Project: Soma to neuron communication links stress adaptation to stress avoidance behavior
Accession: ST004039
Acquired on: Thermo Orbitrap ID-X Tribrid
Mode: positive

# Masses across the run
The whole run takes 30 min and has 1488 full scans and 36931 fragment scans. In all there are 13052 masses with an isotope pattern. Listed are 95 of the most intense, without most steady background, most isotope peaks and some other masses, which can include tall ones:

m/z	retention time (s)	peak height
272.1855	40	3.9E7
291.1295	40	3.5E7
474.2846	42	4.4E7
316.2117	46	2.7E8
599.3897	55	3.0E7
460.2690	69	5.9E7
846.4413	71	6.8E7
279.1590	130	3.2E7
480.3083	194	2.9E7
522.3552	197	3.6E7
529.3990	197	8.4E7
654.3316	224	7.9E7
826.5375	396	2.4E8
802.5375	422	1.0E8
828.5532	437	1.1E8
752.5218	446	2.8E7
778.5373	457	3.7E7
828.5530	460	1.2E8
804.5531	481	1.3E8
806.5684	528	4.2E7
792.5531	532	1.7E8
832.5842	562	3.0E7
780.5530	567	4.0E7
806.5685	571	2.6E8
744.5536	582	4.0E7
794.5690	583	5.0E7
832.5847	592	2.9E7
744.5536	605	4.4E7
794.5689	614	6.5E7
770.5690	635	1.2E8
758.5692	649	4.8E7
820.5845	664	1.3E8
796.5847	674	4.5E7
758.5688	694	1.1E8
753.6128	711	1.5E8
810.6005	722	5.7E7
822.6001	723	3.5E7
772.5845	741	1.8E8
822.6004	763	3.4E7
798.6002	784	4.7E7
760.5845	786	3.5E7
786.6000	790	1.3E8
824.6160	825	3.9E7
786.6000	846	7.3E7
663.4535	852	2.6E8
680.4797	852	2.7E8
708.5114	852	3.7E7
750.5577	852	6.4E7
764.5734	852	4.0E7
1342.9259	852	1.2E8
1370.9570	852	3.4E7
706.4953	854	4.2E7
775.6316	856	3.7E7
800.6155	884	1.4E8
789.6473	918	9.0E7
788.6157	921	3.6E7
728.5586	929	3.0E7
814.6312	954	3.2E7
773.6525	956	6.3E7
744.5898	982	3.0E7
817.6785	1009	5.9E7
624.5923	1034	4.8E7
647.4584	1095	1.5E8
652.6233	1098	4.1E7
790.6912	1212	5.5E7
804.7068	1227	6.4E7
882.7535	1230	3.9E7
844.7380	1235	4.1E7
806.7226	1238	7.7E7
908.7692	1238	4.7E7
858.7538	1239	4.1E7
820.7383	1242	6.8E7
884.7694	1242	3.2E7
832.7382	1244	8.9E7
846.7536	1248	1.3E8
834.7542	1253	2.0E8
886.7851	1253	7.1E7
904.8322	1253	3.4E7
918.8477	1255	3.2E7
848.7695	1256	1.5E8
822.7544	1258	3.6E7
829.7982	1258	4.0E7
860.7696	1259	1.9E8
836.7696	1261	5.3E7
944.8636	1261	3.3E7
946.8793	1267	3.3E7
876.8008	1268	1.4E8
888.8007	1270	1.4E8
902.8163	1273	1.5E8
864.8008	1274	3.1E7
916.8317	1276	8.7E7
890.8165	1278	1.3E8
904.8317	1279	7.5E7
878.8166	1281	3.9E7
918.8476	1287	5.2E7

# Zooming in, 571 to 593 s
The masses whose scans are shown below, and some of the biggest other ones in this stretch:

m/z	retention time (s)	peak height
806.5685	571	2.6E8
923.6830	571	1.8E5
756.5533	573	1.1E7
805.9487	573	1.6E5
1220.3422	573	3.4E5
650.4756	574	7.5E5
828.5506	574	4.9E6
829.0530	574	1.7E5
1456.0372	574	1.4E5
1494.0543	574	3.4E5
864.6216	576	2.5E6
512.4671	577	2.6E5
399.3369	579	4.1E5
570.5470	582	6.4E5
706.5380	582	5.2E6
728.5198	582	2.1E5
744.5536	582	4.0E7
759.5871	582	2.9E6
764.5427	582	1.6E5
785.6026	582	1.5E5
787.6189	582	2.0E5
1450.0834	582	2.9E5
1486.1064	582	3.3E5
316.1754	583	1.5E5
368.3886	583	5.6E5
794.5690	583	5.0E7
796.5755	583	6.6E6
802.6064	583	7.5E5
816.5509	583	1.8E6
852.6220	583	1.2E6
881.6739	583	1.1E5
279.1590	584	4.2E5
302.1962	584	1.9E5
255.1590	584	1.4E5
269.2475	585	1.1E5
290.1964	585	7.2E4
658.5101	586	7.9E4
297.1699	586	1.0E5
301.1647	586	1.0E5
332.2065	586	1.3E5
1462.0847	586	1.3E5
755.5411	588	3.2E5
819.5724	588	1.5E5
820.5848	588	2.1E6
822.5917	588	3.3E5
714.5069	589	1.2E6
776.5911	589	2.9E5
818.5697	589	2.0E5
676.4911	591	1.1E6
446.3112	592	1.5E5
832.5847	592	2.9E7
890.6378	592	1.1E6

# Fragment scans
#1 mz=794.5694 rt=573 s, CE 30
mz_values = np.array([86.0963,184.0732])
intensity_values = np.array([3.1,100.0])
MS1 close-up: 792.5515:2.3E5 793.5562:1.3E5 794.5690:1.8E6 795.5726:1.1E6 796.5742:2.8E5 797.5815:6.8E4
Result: Ion C45H81NO8P+, likely [M+H]+ of C45H80NO8P; structure open.
Fragment ions:
  184.0732 = C5H15NO4P+

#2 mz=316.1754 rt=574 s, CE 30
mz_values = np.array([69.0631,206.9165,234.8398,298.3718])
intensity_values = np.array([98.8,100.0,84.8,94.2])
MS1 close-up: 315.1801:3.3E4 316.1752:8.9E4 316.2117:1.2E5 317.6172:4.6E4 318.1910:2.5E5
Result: Ion formula probably C15H26NO6+. A better scan would help confirm this. Much of the strong signal is not assigned to this ion. The spectrum may be mixed.

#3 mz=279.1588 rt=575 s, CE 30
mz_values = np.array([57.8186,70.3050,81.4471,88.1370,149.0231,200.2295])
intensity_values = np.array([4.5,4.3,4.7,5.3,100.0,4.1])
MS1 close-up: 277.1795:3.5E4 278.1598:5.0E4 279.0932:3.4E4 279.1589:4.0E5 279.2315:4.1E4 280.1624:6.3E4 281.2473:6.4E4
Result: Ion C16H23O4+, likely [M+H]+ of C16H22O4; structure open. A better scan would help confirm this.
Fragment ions:
  149.0231 = C8H5O3+

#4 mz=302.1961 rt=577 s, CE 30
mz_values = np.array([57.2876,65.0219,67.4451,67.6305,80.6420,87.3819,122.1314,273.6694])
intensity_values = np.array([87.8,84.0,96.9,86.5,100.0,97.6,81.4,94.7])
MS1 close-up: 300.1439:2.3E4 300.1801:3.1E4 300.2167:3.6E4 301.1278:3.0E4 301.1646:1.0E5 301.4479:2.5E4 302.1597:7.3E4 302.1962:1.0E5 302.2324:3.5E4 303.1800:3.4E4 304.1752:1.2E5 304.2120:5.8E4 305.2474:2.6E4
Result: Ion formula probably C15H28NO5+. A better scan would help confirm this. Much of the strong signal is not assigned to this ion. The spectrum may be mixed.

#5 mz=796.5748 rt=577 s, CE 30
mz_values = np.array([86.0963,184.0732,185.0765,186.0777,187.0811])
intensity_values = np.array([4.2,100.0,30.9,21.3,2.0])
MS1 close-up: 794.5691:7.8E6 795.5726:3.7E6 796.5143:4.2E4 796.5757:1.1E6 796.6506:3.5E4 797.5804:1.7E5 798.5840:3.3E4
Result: Ion formula probably C45H81NO8P+.

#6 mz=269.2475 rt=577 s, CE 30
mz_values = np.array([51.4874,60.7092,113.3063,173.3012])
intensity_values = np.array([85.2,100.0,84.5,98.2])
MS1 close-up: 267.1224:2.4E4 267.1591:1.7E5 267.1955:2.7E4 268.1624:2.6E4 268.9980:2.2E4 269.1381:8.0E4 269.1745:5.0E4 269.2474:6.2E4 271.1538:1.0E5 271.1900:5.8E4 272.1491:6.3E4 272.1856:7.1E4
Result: Ion formula probably C17H33O2+. A better scan would help confirm this. Much of the strong signal is not assigned to this ion. The spectrum may be mixed.

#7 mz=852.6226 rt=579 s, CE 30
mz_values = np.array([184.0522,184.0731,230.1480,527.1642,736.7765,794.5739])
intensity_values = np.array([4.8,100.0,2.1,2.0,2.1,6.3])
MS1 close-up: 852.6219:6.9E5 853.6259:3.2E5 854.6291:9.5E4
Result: Ion formula probably C47H87N3O8P+. Another ion of the same compound would help confirm this.
Fragment ions:
  184.0731 = C5H15NO4P+

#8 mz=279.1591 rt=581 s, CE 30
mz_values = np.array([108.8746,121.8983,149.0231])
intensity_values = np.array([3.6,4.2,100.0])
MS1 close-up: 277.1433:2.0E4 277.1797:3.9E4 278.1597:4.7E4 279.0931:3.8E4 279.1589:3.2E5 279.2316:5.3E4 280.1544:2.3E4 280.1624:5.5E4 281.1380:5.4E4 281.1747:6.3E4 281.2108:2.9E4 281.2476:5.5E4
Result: The ion is C16H23O4+. Likely class: Benzene and substituted derivatives.
Possible structures for C16H22O4 [M+H]+ (probability):
  Dibutyl phthalate, CCCCOC(=O)c1ccccc1C(=O)OCCCC, p=26%
  Diisobutyl phthalate, CC(C)COC(=O)c1ccccc1C(=O)OCC(C)C, p=5%
  Octyl hydrogen phthalate, CCCCCCCCOC(=O)c1ccccc1C(=O)O, p=5%
  not listed, p=64%
Fragment ions:
  149.0231 = C8H5O3+

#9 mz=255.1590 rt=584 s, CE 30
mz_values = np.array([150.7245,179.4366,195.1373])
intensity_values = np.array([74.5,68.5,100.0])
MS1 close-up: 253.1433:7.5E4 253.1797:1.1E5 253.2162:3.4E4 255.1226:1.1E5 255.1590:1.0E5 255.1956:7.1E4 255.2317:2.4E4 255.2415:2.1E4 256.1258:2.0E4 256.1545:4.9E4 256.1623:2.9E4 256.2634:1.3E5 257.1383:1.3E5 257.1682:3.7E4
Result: Ion formula probably C14H23O4+. A better scan would help confirm this. Much of the strong signal is not assigned to this ion. The spectrum may be mixed.

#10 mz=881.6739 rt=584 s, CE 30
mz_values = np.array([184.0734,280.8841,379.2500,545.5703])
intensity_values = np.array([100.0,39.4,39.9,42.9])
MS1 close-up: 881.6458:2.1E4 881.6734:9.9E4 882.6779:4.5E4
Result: Probably PC 42:5, C50H90NO8P, as [M+NH4]+.
Fragment ions:
  184.0734 = C5H15NO4P+

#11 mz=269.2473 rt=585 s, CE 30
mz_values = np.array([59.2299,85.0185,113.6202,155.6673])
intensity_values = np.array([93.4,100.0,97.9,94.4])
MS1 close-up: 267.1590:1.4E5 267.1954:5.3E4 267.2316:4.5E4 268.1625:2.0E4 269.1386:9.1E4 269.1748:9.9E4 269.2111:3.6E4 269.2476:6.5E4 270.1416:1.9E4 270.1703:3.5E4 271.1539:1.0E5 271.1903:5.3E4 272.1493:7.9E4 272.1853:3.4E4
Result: Ion formula probably C17H33O2+. A better scan would help confirm this. Much of the strong signal is not assigned to this ion. The spectrum may be mixed.

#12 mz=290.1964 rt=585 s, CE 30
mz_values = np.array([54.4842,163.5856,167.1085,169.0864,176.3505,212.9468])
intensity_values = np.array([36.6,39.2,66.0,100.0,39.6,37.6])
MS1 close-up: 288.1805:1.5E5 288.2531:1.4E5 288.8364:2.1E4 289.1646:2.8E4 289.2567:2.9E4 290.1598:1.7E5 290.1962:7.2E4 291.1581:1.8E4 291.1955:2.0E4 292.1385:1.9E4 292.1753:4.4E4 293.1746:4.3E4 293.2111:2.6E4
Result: Ion formula probably C14H28NO5+. A better scan would help confirm this. Much of the strong signal is not assigned to this ion. The spectrum may be mixed.

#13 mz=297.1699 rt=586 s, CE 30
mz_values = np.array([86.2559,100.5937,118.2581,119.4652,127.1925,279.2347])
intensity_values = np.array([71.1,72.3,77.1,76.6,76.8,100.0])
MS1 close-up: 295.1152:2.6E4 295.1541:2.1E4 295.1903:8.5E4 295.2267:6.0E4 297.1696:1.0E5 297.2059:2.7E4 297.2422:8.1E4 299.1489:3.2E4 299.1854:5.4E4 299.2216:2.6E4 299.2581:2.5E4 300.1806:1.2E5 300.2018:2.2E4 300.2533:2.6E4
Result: Ion formula probably C16H25O5+. Another ion of the same compound would help confirm this. Much of the strong signal is not assigned to this ion. The spectrum may be mixed.

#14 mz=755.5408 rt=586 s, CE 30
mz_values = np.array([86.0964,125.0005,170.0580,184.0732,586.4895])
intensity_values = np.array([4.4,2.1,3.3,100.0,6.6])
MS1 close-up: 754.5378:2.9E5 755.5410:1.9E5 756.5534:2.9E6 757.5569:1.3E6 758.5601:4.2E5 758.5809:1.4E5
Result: [M+H]+ of C42H76NO8P; a weak lead is CCCCCC=CCC=CCC=CCC=CCCCC(=O)OCC(COP(=O)(O)OCCN(C)C)OC(=O)CCCCCCCCCCCCCC or something close to it. The selected precursor is its M+1 isotope peak.

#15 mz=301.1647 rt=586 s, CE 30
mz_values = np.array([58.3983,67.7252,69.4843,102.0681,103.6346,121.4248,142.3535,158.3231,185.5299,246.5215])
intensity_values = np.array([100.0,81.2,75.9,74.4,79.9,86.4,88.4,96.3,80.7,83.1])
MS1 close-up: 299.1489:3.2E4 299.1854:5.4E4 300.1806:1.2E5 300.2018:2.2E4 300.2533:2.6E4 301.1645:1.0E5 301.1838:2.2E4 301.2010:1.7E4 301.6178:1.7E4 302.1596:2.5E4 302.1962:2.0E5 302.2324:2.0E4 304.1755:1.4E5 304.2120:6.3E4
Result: Ion formula probably C15H25O6+. Another ion of the same compound would help confirm this. Much of the strong signal is not assigned to this ion.

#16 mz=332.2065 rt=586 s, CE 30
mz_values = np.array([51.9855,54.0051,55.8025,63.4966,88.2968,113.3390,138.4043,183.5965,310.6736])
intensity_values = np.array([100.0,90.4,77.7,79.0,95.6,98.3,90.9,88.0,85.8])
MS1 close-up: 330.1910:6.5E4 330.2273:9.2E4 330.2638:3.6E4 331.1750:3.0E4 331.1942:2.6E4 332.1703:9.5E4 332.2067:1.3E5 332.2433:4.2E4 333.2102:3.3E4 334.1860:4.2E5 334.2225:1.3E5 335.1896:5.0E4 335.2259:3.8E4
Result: The ion is C16H30NO6+. A better scan would help confirm this. Much of the strong signal is not assigned to this ion. The spectrum may be mixed.

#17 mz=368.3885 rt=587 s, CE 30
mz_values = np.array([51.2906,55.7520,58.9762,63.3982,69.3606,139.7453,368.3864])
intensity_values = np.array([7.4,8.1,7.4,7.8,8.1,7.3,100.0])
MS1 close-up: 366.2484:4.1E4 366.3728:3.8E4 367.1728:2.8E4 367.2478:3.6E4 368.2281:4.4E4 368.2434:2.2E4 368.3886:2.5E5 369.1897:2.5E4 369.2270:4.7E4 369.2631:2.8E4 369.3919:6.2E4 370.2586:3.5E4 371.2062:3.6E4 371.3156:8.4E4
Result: Ion formula probably C24H50NO+. A better scan would help confirm this.

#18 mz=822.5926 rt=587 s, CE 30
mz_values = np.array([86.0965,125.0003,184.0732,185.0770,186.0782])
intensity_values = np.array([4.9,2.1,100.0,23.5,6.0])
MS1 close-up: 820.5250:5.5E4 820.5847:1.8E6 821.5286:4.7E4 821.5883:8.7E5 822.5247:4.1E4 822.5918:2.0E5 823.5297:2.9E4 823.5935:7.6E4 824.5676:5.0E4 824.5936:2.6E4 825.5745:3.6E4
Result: Ion formula probably C47H83NO8P+.

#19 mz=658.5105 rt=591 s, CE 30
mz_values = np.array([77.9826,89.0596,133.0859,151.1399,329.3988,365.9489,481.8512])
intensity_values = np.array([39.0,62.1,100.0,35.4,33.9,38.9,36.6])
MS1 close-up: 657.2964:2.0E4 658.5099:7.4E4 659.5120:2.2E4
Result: Ion formula probably C33H72NO11+. A better scan would help confirm this.
Possible structures for C33H68O11 [M+NH4]+ (probability):
  C13-Alcohol-10-ethoxylate, CCCCCCCCCCCCCOCCOCCOCCOCCOCCOCCOCCOCCOCCOCCO, p=11%
  not listed, p=89%
Fragment ions:
  133.0859 = C6H13O3+
  89.0596 = C4H9O2+

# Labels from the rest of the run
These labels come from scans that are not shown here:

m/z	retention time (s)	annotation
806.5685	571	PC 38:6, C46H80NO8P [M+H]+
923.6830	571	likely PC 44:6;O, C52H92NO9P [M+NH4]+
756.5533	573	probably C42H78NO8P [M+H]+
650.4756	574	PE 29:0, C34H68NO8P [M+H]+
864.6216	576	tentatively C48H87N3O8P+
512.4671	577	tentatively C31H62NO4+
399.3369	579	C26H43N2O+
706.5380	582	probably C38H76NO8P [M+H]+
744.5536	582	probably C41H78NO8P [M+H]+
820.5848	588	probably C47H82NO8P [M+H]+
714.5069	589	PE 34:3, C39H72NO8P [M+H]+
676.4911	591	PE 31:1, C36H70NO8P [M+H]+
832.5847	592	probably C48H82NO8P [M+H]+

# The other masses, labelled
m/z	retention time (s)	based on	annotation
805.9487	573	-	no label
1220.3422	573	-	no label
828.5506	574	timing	probably [M+Na]+ of the molecule that gives 806.5685 (PC 38:6)
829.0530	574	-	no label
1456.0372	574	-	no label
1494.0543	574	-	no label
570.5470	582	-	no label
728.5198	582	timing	probably [M+Na]+ of the molecule that gives 706.5380 (C38H76NO8P)
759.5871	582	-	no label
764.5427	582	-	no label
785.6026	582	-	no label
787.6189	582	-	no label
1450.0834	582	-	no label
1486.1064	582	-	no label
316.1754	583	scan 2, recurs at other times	tentatively C15H26NO6+ (the spectrum may be mixed) (perhaps background, or a peak's tail)
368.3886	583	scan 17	tentatively C24H50NO+
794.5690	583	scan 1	probably C45H80NO8P [M+H]+
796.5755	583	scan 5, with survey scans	probably an isotope peak of 794.5690
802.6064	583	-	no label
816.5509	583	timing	probably [M+Na]+ of the molecule that gives 794.5690 (C45H80NO8P)
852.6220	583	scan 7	tentatively C47H87N3O8P+
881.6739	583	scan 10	likely PC 42:5, C50H90NO8P [M+NH4]+
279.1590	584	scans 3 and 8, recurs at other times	probably C16H22O4 [M+H]+ (perhaps background, or a peak's tail)
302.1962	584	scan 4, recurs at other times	tentatively C15H28NO5+ (the spectrum may be mixed) (perhaps background, or a peak's tail)
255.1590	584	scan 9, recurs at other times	tentatively C14H23O4+ (the spectrum may be mixed) (perhaps background, or a peak's tail)
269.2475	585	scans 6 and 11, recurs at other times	tentatively C17H33O2+ (the spectrum may be mixed) (perhaps background, or a peak's tail)
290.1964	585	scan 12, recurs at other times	tentatively C14H28NO5+ (the spectrum may be mixed) (perhaps background, or a peak's tail)
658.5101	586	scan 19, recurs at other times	tentatively C33H72NO11+ (perhaps background, or a peak's tail)
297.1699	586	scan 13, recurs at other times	tentatively C16H25O5+ (the spectrum may be mixed) (perhaps background, or a peak's tail)
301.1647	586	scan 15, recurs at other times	tentatively C15H25O6+ (the spectrum may be mixed) (perhaps background, or a peak's tail)
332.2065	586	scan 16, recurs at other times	probably C16H30NO6+ (the spectrum may be mixed) (perhaps background, or a peak's tail)
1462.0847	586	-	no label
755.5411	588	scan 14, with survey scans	probably an isotope peak of 754.5381
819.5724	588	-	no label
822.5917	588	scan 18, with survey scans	probably an isotope peak of 820.5848
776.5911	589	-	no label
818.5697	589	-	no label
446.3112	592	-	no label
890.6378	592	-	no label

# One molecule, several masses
- At 571 s, 2 masses probably come from one molecule, PC 38:6 (C46H80NO8P): 806.5685 [M+H]+ and 828.5506 [M+Na]+.
- At 582 s, 2 masses probably come from one molecule, C38H76NO8P: 706.5380 [M+H]+ and 728.5198 [M+Na]+.
- At 583 s, 2 masses probably come from one molecule, C45H80NO8P: 794.5690 [M+H]+ and 816.5509 [M+Na]+.